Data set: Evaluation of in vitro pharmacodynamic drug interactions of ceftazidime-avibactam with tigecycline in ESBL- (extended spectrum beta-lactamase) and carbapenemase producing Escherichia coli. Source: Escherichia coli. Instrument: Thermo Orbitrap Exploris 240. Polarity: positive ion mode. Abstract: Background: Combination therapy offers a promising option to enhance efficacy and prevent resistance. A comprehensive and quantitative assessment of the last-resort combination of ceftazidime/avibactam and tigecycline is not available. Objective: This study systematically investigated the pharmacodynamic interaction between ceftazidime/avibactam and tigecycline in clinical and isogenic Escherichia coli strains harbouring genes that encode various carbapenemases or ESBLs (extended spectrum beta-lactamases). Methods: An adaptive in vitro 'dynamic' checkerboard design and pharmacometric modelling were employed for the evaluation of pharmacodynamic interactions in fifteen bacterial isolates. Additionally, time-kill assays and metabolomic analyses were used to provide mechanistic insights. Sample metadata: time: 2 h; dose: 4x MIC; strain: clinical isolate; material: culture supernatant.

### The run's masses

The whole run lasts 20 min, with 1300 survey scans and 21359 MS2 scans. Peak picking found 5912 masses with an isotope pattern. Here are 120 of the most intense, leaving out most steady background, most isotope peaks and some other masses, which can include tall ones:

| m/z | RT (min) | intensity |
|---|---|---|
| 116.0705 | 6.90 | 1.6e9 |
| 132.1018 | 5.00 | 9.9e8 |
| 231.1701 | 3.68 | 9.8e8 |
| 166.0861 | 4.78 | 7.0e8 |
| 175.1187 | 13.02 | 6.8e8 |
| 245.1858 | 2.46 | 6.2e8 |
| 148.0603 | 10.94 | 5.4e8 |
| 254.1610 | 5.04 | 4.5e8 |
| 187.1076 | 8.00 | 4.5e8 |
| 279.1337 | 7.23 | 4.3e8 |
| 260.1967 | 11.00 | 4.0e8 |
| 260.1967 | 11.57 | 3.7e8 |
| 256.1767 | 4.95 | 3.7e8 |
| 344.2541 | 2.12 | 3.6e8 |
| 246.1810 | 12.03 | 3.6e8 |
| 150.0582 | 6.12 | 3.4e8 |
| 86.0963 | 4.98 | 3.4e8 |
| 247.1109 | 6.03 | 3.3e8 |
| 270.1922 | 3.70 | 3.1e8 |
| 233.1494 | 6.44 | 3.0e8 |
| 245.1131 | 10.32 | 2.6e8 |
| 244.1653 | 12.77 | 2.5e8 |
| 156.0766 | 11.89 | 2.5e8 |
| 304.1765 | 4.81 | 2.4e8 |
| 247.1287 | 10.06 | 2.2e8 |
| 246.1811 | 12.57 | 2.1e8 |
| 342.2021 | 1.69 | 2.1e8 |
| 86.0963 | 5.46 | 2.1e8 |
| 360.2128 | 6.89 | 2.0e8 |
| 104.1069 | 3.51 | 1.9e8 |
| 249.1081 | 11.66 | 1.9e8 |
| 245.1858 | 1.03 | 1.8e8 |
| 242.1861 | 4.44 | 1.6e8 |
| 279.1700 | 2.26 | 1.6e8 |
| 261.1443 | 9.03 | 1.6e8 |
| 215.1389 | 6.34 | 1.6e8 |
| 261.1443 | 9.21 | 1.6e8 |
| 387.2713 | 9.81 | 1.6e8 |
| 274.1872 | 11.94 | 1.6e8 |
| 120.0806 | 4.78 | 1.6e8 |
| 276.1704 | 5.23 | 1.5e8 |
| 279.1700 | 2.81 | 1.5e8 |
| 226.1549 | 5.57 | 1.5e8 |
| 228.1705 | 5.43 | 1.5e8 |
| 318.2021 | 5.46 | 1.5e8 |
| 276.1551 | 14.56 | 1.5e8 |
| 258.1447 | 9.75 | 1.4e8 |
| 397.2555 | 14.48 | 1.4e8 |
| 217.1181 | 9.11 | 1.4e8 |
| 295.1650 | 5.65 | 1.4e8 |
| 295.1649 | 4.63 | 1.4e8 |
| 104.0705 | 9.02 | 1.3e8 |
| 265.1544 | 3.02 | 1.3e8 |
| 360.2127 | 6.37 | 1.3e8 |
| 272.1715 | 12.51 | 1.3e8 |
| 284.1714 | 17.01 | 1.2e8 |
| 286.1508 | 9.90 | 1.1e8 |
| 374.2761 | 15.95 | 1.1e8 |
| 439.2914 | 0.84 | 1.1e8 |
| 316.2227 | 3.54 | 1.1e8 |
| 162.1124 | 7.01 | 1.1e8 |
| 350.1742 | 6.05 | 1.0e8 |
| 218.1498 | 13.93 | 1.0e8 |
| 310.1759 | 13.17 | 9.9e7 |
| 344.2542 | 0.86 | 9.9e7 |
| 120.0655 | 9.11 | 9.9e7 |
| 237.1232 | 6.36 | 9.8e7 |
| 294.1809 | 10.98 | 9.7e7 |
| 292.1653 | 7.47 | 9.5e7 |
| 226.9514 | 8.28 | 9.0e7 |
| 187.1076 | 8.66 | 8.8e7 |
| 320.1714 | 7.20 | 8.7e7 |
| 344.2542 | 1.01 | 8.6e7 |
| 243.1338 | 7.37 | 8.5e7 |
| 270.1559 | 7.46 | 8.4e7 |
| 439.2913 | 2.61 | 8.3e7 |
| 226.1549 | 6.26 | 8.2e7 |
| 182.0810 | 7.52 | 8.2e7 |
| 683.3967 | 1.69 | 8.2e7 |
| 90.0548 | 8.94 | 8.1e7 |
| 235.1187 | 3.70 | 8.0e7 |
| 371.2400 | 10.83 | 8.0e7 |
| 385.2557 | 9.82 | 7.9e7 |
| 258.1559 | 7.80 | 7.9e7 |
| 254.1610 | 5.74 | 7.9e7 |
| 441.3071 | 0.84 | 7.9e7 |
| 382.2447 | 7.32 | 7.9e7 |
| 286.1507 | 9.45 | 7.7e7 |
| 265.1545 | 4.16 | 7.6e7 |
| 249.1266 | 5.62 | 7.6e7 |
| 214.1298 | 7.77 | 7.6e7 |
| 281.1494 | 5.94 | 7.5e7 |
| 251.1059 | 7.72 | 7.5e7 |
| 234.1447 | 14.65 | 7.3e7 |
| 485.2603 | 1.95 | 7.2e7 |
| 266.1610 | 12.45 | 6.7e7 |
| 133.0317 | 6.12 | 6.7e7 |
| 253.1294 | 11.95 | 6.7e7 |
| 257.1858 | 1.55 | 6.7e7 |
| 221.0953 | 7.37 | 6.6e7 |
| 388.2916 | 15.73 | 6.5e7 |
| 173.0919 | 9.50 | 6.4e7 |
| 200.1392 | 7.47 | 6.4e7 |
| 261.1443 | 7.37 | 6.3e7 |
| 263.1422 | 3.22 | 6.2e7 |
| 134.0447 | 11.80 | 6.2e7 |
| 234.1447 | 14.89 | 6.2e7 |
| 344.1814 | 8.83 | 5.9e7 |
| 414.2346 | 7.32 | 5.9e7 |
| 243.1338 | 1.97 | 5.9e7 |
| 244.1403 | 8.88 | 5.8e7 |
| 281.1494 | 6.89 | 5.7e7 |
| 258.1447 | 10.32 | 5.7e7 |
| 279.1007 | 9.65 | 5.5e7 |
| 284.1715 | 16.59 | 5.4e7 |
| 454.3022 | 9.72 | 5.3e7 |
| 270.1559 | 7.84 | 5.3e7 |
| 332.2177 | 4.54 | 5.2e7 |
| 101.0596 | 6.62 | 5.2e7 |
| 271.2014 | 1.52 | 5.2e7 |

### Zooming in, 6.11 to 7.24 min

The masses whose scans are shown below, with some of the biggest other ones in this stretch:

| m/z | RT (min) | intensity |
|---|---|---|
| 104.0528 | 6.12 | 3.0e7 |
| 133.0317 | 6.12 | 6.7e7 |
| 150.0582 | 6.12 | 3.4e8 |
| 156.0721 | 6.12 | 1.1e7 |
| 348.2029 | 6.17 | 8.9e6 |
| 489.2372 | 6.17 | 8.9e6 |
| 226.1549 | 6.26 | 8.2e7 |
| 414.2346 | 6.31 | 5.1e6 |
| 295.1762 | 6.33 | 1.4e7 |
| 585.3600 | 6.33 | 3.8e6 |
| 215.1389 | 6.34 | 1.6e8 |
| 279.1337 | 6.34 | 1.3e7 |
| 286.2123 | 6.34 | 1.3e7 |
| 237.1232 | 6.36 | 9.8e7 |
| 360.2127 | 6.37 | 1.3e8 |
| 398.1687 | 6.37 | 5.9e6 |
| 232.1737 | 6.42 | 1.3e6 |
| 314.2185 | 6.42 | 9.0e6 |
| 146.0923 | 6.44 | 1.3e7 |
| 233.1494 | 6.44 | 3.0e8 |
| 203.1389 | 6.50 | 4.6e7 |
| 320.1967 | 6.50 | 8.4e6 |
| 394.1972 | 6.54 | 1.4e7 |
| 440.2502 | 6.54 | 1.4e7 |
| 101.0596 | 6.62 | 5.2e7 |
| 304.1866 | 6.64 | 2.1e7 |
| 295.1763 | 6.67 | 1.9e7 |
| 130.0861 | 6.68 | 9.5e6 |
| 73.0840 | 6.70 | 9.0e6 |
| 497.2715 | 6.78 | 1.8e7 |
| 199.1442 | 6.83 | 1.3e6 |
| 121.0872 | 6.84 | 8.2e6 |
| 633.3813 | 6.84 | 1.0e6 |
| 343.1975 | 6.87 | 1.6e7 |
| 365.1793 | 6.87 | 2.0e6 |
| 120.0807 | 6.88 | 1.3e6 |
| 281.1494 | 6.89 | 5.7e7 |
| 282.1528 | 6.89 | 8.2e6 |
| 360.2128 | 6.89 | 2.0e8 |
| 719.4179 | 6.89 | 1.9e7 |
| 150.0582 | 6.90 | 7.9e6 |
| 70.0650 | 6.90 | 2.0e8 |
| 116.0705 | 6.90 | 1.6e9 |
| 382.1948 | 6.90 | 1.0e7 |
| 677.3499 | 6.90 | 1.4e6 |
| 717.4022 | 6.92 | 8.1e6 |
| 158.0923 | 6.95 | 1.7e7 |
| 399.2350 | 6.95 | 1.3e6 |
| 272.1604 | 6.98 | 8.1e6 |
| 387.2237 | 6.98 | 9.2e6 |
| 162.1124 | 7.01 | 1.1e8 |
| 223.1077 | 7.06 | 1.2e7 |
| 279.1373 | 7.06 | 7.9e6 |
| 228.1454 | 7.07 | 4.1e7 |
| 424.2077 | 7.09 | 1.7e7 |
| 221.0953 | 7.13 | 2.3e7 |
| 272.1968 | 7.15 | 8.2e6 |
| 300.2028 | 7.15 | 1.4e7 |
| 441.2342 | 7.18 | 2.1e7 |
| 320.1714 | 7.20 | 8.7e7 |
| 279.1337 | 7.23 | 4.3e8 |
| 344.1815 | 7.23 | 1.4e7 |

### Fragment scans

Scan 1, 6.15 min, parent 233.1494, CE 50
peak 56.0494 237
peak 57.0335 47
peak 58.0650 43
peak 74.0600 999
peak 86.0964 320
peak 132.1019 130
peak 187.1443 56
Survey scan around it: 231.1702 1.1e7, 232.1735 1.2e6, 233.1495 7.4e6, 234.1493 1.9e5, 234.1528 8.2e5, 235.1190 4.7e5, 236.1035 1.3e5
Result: Likely formula C10H20N2O4 ([M+H]+, ion C10H21N2O4+). (p = 0.99). Likely class: Carboxylic acids and derivatives.
Assigned peaks:
- 187.1443 = C9H19N2O2+ (CH2O2 lost)
- 132.1019 = C6H14NO2+
- 86.0964 = C5H12N+
- 74.0600 = C3H8NO+
- 58.0650 = C3H8N+
- 57.0335 = C3H5O+
- 56.0494 = C3H6N+

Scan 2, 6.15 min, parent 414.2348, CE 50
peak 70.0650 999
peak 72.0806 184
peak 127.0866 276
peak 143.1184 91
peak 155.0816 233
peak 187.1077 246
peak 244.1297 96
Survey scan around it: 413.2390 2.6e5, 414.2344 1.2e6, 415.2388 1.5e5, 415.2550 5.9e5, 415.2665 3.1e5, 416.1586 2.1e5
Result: Tentatively CC(N)C(=O)NC(C(=O)NCC(=O)N1CCCC1C(=O)NC(C)C(=O)O)C(C)C or a related isomer (C18H31N5O6, [M+H]+). (p = 0.51).
Candidates for C18H31N5O6 [M+H]+, with the chance of each:
- CC(N)C(=O)NC(C(=O)NCC(=O)N1CCCC1C(=O)NC(C)C(=O)O)C(C)C 0.39
- CC(NC(=O)C1CCCN1C(=O)CNC(=O)C(C)NC(=O)C(N)C(C)C)C(=O)O (in silico) 0.03
- something else 0.58
Assigned peaks:
- 244.1297 = C10H18N3O4+
- 187.1077 = C8H15N2O3+
- 155.0816 = C7H11N2O2+
- 143.1184 = C7H15N2O+
- 127.0866 = C6H11N2O+
- 72.0806 = C4H10N+
- 70.0650 = C4H8N+

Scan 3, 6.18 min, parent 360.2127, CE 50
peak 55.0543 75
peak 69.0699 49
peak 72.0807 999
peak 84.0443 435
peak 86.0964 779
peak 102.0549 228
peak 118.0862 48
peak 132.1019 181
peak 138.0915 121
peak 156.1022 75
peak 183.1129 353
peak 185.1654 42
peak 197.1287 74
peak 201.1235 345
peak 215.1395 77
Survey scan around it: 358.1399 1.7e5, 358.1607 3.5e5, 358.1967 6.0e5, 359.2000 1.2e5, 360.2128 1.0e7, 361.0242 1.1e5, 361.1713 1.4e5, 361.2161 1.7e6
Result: Tentatively Glu-Val-Leu, CC(C)CC(NC(=O)C(NC(=O)C(N)CCC(=O)O)C(C)C)C(=O)O or a related isomer (C16H29N3O6, [M+H]+). (p = 0.52).
Assigned peaks:
- 215.1395 = C10H19N2O3+
- 201.1235 = C9H17N2O3+
- 197.1287 = C10H17N2O2+
- 185.1654 = C10H21N2O+
- 183.1129 = C9H15N2O2+
- 156.1022 = C8H14NO2+
- 138.0915 = C8H12NO+
- 132.1019 = C6H14NO2+
- 118.0862 = C5H12NO2+
- 102.0549 = C4H8NO2+
- 86.0964 = C5H12N+
- 84.0443 = C4H6NO+
- 72.0807 = C4H10N+
- 69.0699 = C5H9+
- 55.0543 = C4H7+

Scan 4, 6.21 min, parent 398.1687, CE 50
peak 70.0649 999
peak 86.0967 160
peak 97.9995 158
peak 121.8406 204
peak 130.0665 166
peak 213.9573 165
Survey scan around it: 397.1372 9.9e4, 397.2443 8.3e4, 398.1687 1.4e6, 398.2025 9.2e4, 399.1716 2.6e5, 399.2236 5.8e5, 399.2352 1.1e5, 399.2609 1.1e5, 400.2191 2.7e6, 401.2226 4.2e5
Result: Appears at about the same time as scan 3, and together they fit one molecule, C16H29N3O6, as [M+H]+ there and [M+K]+ here. Tentatively Glu-Val-Leu, CC(C)CC(NC(=O)C(NC(=O)C(N)CCC(=O)O)C(C)C)C(=O)O or a related isomer (C16H29N3O6, [M+K]+). Another ion of the same compound would help confirm this. (p = 0.52).
Assigned peaks:
- 97.9995 = C2H5KNO+
- 86.0967 = C5H12N+
- 70.0649 = C4H8N+

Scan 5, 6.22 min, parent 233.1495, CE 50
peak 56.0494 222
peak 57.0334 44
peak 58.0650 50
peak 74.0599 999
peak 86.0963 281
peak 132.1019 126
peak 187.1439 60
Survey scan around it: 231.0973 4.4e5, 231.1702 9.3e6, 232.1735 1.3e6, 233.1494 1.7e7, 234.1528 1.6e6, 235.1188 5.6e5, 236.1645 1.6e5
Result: Likely formula C10H20N2O4 ([M+H]+, ion C10H21N2O4+). (p = 0.99).
Assigned peaks:
- 187.1439 = C9H19N2O2+ (CH2O2 lost)
- 132.1019 = C6H14NO2+
- 86.0963 = C5H12N+
- 74.0599 = C3H8NO+
- 58.0650 = C3H8N+
- 57.0334 = C3H5O+
- 56.0494 = C3H6N+

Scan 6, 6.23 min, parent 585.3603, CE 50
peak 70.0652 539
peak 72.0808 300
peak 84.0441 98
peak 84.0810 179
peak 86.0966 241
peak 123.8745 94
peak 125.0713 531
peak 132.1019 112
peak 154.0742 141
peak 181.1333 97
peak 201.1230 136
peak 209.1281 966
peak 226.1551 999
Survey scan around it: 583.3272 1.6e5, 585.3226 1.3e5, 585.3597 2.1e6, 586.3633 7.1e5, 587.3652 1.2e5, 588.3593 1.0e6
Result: Candidate ion formulas, none certain: C27H49N6O8+ 0.82. If right, neutral C27H48N6O8, [M+H]+. If C27H49N6O8+: fragment formulas: 226.1551 C11H20N3O2+, 209.1281 C11H17N2O2+, 201.1230 C9H17N2O3+, 181.1333 C10H17N2O+, 132.1019 C6H14NO2+, 125.0713 C6H9N2O+, 86.0966 C5H12N+, 84.0810 C5H10N+, 84.0441 C4H6NO+, 72.0808 C4H10N+, 70.0652 C4H8N+.

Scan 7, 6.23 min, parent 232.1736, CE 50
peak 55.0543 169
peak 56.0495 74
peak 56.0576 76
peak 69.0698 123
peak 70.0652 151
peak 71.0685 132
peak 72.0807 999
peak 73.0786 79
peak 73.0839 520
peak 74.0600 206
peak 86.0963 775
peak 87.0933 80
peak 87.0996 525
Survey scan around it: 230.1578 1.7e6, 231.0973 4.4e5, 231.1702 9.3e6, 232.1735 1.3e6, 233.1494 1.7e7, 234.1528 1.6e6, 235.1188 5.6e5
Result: Tentatively ValylIsoleucine, CCC(C)C(NC(=O)C(N)C(C)C)C(=O)O or a related isomer (C11H22N2O3, [M+H]+). What was isolated is the M+1 isotope of that ion. (p = 0.51)

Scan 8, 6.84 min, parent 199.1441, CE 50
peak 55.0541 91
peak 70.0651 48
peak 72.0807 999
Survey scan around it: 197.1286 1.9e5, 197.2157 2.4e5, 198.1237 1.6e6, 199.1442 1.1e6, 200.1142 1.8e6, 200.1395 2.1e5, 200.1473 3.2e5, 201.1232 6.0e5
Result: Small ions: 72.0807 C4H10N+, 55.0541 C4H7+.

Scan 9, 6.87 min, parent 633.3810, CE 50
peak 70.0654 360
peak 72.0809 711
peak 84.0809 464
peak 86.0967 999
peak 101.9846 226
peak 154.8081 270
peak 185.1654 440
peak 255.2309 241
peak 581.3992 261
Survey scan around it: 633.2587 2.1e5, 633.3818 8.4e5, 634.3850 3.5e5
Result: Small ions: 86.0967 C5H12N+, 84.0809 C5H10N+, 72.0809 C4H10N+, 70.0654 C4H8N+. Commonly read as 86.0967 (leucine or isoleucine immonium), 84.0809 (lysine or pipecolate immonium), 70.0654 (proline immonium), though other structures fit.

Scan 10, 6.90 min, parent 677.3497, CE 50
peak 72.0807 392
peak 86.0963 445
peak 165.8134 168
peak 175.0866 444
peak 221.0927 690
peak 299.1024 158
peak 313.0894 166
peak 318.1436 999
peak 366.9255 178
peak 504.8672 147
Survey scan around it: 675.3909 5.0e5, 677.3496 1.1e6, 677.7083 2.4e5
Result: Small ions: 86.0963 C5H12N+, 72.0807 C4H10N+. Commonly read as 86.0963 (leucine or isoleucine immonium), though other structures fit.

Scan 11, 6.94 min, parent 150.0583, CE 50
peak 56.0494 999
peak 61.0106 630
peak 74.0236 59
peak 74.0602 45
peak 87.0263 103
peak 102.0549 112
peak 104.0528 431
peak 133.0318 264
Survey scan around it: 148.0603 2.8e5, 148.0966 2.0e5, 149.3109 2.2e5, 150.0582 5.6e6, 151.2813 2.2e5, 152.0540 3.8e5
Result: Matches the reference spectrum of Methionine. Formula C5H11NO2S, ion [M+H]+, structure NC(CCSC)C(=O)O.
Assigned peaks:
- 133.0318 = C5H9O2S+ (NH3 lost)
- 104.0528 = C4H10NS+ (CH2O2 lost)
- 102.0549 = C4H8NO2+ (CH4S lost)
- 87.0263 = C4H7S+ (CH5NO2 lost)
- 74.0602 = C3H8NO+ (C2H4OS lost)
- 74.0236 = C2H4NO2+ (C3H8S lost)
- 61.0106 = C2H5S+ (C3H7NO2 lost)
- 56.0494 = C3H6N+ (C2H6O2S lost)

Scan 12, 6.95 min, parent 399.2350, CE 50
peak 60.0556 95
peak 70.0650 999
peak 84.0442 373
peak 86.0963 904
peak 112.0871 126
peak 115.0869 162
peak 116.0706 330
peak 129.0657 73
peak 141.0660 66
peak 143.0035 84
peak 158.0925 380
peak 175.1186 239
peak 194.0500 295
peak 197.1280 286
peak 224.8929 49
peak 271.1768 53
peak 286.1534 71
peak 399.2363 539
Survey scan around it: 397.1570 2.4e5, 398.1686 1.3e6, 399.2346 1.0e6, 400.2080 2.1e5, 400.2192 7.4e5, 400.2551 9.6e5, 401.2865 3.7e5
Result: [M+H]+ of C17H30N6O5. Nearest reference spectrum Pyroglutamylisoleucylarginine, CCC(C)C(NC(=O)C1CCC(=O)N1)C(=O)NC(CCCN=C(N)N)C(=O)O; the fit is partial, so an isomer is as likely.
Assigned peaks:
- 399.2363 = C17H31N6O5+ precursor
- 271.1768 = C12H23N4O3+
- 197.1280 = C10H17N2O2+
- 175.1186 = C6H15N4O2+
- 158.0925 = C6H12N3O2+
- 141.0660 = C6H9N2O2+
- 129.0657 = C5H9N2O2+
- 116.0706 = C5H10NO2+
- 115.0869 = C5H11N2O+
- 112.0871 = C5H10N3+
- 86.0963 = C5H12N+
- 84.0442 = C4H6NO+
- 70.0650 = C4H8N+

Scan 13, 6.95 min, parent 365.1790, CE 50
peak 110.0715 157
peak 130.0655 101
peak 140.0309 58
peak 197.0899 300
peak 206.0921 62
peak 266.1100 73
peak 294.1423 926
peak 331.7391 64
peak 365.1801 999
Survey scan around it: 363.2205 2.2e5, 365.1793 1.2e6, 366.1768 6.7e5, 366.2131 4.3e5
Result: Likely formula C15H26N4O5 ([M+Na]+, ion C15H26N4NaO5+). (p = 0.95).
Candidates for C15H26N4O5 [M+Na]+, with the chance of each:
- CC(NC(=O)C1CCCN1C(=O)CNC(=O)C(N)C(C)C)C(=O)O (in silico) 0.22
- something else 0.78
Assigned peaks:
- 365.1801 = C15H26N4NaO5+ precursor
- 294.1423 = C12H21N3NaO4+ (C3H5NO lost)
- 266.1100 = C10H17N3NaO4+ (C5H9NO lost)
- 206.0921 = C10H12N3O2+
- 197.0899 = C7H14N2NaO3+
- 130.0655 = C9H8N+
- 110.0715 = C5H8N3+

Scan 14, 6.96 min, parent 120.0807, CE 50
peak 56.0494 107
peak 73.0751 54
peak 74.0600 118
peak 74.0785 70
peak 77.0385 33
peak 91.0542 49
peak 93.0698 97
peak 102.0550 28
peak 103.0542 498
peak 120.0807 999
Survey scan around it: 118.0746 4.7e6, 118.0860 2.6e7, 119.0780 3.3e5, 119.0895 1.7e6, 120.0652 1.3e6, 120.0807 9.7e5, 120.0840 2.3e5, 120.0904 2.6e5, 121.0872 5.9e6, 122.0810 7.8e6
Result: Ion formula C8H10N+; adduct and structure open. Possibly formed in the source. (p = 1.00).
Assigned peaks:
- 120.0807 = C8H10N+ precursor
- 103.0542 = C8H7+ (NH3 lost)
- 93.0698 = C7H9+ (HCN lost)
- 91.0542 = C7H7+ (CH3N lost)
- 77.0385 = C6H5+ (C2H5N lost)
- 56.0494 = C3H6N+ (C5H4 lost)

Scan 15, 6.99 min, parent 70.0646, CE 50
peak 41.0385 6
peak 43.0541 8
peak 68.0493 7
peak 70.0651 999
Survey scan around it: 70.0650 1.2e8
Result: Best ion formula, uncertain: C4H8N+. (p = 0.89).
Assigned peaks:
- 70.0651 = C4H8N+ precursor
- 43.0541 = C3H7+ (HCN lost)
- 41.0385 = C3H5+ (CH3N lost)

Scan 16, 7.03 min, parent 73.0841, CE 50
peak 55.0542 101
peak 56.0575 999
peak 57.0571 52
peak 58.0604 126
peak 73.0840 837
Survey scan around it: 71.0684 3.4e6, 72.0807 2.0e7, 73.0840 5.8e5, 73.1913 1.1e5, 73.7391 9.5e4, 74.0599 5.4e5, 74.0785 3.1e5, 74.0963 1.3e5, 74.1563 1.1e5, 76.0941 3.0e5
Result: Ion formula C4H10N+; adduct and structure open. What was isolated is the M+1 isotope of that ion.

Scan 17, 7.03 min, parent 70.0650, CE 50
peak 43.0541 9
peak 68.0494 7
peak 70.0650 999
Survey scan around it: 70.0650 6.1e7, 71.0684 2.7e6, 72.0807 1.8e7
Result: Ion formula C4H8N+; adduct and structure open. (p = 0.99).
Assigned peaks:
- 70.0650 = C4H8N+ precursor
- 43.0541 = C3H7+ (HCN lost)

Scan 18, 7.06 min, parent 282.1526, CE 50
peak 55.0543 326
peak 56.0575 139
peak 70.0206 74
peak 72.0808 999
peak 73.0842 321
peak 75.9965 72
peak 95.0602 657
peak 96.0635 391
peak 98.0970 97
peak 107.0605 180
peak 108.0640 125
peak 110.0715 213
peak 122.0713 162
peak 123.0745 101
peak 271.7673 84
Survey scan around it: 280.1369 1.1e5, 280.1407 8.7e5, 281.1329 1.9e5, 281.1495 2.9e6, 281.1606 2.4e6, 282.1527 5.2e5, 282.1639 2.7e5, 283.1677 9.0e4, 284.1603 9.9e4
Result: [M+H]+ of C14H20N2O4; probably Val-Tyr, CC(C)C(N)C(=O)NC(Cc1ccc(O)cc1)C(=O)O or a near isomer. (p = 0.73) Likely class: Carboxylic acids and derivatives. What was isolated is the M+1 isotope of that ion.

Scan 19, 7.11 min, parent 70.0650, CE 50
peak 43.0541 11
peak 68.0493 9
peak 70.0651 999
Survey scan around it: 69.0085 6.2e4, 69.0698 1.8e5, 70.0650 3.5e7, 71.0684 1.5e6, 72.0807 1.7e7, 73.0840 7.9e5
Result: Ion formula C4H8N+; adduct and structure open. (p = 0.99).
Assigned peaks:
- 70.0651 = C4H8N+ precursor
- 43.0541 = C3H7+ (HCN lost)

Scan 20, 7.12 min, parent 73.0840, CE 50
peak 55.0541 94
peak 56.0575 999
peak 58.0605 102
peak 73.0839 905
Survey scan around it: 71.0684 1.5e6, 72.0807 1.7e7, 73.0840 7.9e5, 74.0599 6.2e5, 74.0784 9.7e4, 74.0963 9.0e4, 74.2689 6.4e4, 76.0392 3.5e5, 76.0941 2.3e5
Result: Ion formula C4H10N+; adduct and structure open. What was isolated is the M+1 isotope of that ion.

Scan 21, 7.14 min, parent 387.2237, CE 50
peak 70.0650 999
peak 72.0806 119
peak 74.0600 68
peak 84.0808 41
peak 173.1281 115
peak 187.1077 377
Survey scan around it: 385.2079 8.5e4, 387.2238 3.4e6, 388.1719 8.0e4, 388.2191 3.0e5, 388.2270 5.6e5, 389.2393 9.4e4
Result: Likely formula C17H30N4O6 ([M+H]+, ion C17H31N4O6+). (p = 0.97).
Candidates for C17H30N4O6 [M+H]+, with the chance of each:
- CC(NC(=O)C1CCCN1C(=O)C(NC(=O)C(N)C(C)O)C(C)C)C(=O)O (in silico) 0.17
- something else 0.83
Assigned peaks:
- 187.1077 = C8H15N2O3+
- 173.1281 = C8H17N2O2+
- 84.0808 = C5H10N+
- 74.0600 = C3H8NO+
- 72.0806 = C4H10N+
- 70.0650 = C4H8N+

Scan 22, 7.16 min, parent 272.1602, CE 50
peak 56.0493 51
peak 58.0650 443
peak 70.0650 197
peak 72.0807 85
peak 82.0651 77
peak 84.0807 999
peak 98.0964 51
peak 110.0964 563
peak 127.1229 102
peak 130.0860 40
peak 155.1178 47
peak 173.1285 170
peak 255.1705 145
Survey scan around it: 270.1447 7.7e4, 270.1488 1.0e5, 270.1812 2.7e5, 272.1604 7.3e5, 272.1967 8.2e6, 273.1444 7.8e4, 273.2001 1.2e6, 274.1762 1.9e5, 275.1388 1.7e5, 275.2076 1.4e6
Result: Best ion formula, uncertain: C12H22N3O4+. (p = 0.64) The spectrum may be mixed.
Assigned peaks:
- 173.1285 = C8H17N2O2+ (C4H5NO2 lost)
- 155.1178 = C8H15N2O+
- 130.0860 = C6H12NO2+
- 127.1229 = C7H15N2+
- 110.0964 = C7H12N+
- 98.0964 = C6H12N+
- 84.0807 = C5H10N+
- 82.0651 = C5H8N+
- 72.0807 = C4H10N+
- 70.0650 = C4H8N+
- 58.0650 = C3H8N+
- 56.0493 = C3H6N+

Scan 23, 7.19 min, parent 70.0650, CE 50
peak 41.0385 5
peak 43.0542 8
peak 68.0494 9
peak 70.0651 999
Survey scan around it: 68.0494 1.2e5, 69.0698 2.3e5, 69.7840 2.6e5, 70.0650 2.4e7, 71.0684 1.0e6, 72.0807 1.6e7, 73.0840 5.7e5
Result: Ion formula C4H8N+; adduct and structure open. (p = 0.99).
Assigned peaks:
- 70.0651 = C4H8N+ precursor
- 43.0542 = C3H7+ (HCN lost)
- 41.0385 = C3H5+ (CH3N lost)

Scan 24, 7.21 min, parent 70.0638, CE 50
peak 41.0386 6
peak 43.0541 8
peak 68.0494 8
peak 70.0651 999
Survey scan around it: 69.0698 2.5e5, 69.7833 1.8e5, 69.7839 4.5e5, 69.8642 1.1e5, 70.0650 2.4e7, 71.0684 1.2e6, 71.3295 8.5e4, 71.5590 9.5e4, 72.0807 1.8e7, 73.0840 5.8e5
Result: Best ion formula, uncertain: C4H8N+. (p = 0.88).
Assigned peaks:
- 70.0651 = C4H8N+ precursor
- 43.0541 = C3H7+ (HCN lost)
- 41.0386 = C3H5+ (CH3N lost)

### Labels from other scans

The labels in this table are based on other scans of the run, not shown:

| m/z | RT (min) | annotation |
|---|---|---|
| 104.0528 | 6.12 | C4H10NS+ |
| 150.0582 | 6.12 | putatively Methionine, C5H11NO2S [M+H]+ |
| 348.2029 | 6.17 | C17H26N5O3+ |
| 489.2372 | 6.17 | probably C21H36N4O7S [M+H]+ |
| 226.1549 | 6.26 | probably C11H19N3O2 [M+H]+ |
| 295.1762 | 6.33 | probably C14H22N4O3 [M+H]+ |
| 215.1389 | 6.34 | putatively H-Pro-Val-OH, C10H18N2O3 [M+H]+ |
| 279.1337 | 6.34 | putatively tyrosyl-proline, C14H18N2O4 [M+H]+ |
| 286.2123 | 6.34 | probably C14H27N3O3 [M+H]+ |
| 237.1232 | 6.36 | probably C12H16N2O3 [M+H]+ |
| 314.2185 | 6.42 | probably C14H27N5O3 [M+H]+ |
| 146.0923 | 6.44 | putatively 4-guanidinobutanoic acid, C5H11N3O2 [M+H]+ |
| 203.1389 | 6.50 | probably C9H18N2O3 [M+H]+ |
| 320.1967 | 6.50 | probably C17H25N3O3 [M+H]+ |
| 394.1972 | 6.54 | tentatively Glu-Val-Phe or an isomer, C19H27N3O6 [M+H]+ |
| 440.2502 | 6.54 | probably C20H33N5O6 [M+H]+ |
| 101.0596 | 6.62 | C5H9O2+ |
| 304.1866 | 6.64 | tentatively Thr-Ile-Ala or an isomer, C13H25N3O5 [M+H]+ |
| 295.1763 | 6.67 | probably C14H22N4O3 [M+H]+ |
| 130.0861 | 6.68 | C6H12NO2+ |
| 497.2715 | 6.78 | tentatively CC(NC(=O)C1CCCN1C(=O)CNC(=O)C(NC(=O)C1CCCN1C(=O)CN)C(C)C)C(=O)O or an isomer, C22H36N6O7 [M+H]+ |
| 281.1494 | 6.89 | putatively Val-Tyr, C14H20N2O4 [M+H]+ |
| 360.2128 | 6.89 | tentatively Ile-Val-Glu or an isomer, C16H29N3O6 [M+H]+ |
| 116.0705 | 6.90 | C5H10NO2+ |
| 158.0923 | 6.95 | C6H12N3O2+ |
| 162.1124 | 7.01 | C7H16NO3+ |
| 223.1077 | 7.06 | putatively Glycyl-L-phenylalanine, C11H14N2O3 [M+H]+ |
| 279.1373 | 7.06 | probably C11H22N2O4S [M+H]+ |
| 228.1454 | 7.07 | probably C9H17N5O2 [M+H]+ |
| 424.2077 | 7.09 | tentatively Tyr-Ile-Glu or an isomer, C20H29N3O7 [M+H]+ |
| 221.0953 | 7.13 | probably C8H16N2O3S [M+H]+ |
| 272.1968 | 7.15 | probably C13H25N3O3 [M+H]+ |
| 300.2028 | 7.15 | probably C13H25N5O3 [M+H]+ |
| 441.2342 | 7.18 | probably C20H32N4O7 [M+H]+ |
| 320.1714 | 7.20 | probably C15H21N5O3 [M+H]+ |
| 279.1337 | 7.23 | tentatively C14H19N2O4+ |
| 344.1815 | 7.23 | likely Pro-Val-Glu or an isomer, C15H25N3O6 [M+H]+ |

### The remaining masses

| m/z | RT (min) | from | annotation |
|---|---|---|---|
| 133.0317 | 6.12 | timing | probably [M+H-NH3]+ of the molecule that gives 150.0582 (putatively Methionine) |
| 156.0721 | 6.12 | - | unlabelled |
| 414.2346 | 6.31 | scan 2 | tentatively CC(N)C(=O)NC(C(=O)NCC(=O)N1CCCC1C(=O)NC(C)C(=O)O)C(C)C or an isomer, C18H31N5O6 [M+H]+ |
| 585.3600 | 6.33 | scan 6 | unlabelled |
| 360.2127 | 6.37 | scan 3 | tentatively Glu-Val-Leu or an isomer, C16H29N3O6 [M+H]+ |
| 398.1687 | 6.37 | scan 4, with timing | probably [M+K]+ of the molecule that gives 360.2127 (tentatively Glu-Val-Leu or an isomer) |
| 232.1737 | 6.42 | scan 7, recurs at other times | perhaps an isotope peak of C11H23N2O3+ (perhaps background, or a peak's tail) |
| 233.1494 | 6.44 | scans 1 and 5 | probably C10H20N2O4 [M+H]+ |
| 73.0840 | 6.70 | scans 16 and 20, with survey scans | probably an isotope peak of 72.0807 |
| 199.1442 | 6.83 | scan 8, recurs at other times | unlabelled (perhaps background, or a peak's tail) |
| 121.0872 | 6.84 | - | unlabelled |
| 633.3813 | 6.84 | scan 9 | unlabelled |
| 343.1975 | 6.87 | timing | probably [M+H]+ of the molecule that gives 365.1793 (C15H26N4O5) |
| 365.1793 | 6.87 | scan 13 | probably C15H26N4O5 [M+Na]+ |
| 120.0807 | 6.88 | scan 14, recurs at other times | C8H10N+ (perhaps background, or a peak's tail) |
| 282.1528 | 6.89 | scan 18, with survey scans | probably an isotope peak of 281.1494 |
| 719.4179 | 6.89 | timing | probably [2M+H]+ of the molecule that gives 360.2128 (tentatively Ile-Val-Glu or an isomer) |
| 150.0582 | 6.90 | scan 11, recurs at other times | putatively Methionine, C5H11NO2S [M+H]+ (perhaps background, or a peak's tail) |
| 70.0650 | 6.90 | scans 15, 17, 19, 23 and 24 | tentatively C4H8N+ |
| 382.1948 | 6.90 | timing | probably [M+Na]+ of the molecule that gives 360.2128 (tentatively Ile-Val-Glu or an isomer) |
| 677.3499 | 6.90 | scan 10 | unlabelled |
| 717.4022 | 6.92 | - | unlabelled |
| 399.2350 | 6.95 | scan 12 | tentatively Pyroglutamylisoleucylarginine or an isomer, C17H30N6O5 [M+H]+ |
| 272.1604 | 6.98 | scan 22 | tentatively C12H22N3O4+ (the spectrum may be mixed) |
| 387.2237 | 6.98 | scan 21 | probably C17H30N4O6 [M+H]+ |

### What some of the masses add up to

- At 6.12 min, 2 masses probably come from one molecule, putatively Methionine (C5H11NO2S): 150.0582 [M+H]+ and 133.0317 [M+H-NH3]+.
- At 6.37 min, 2 masses probably come from one molecule, tentatively Glu-Val-Leu or an isomer (C16H29N3O6): 360.2127 [M+H]+ and 398.1687 [M+K]+.
- At 6.87 min, 2 masses probably come from one molecule, C15H26N4O5: 365.1793 [M+Na]+ and 343.1975 [M+H]+.
- At 6.89 min, 3 masses probably come from one molecule, tentatively Ile-Val-Glu or an isomer (C16H29N3O6): 360.2128 [M+H]+, 382.1948 [M+Na]+ and 719.4179 [2M+H]+.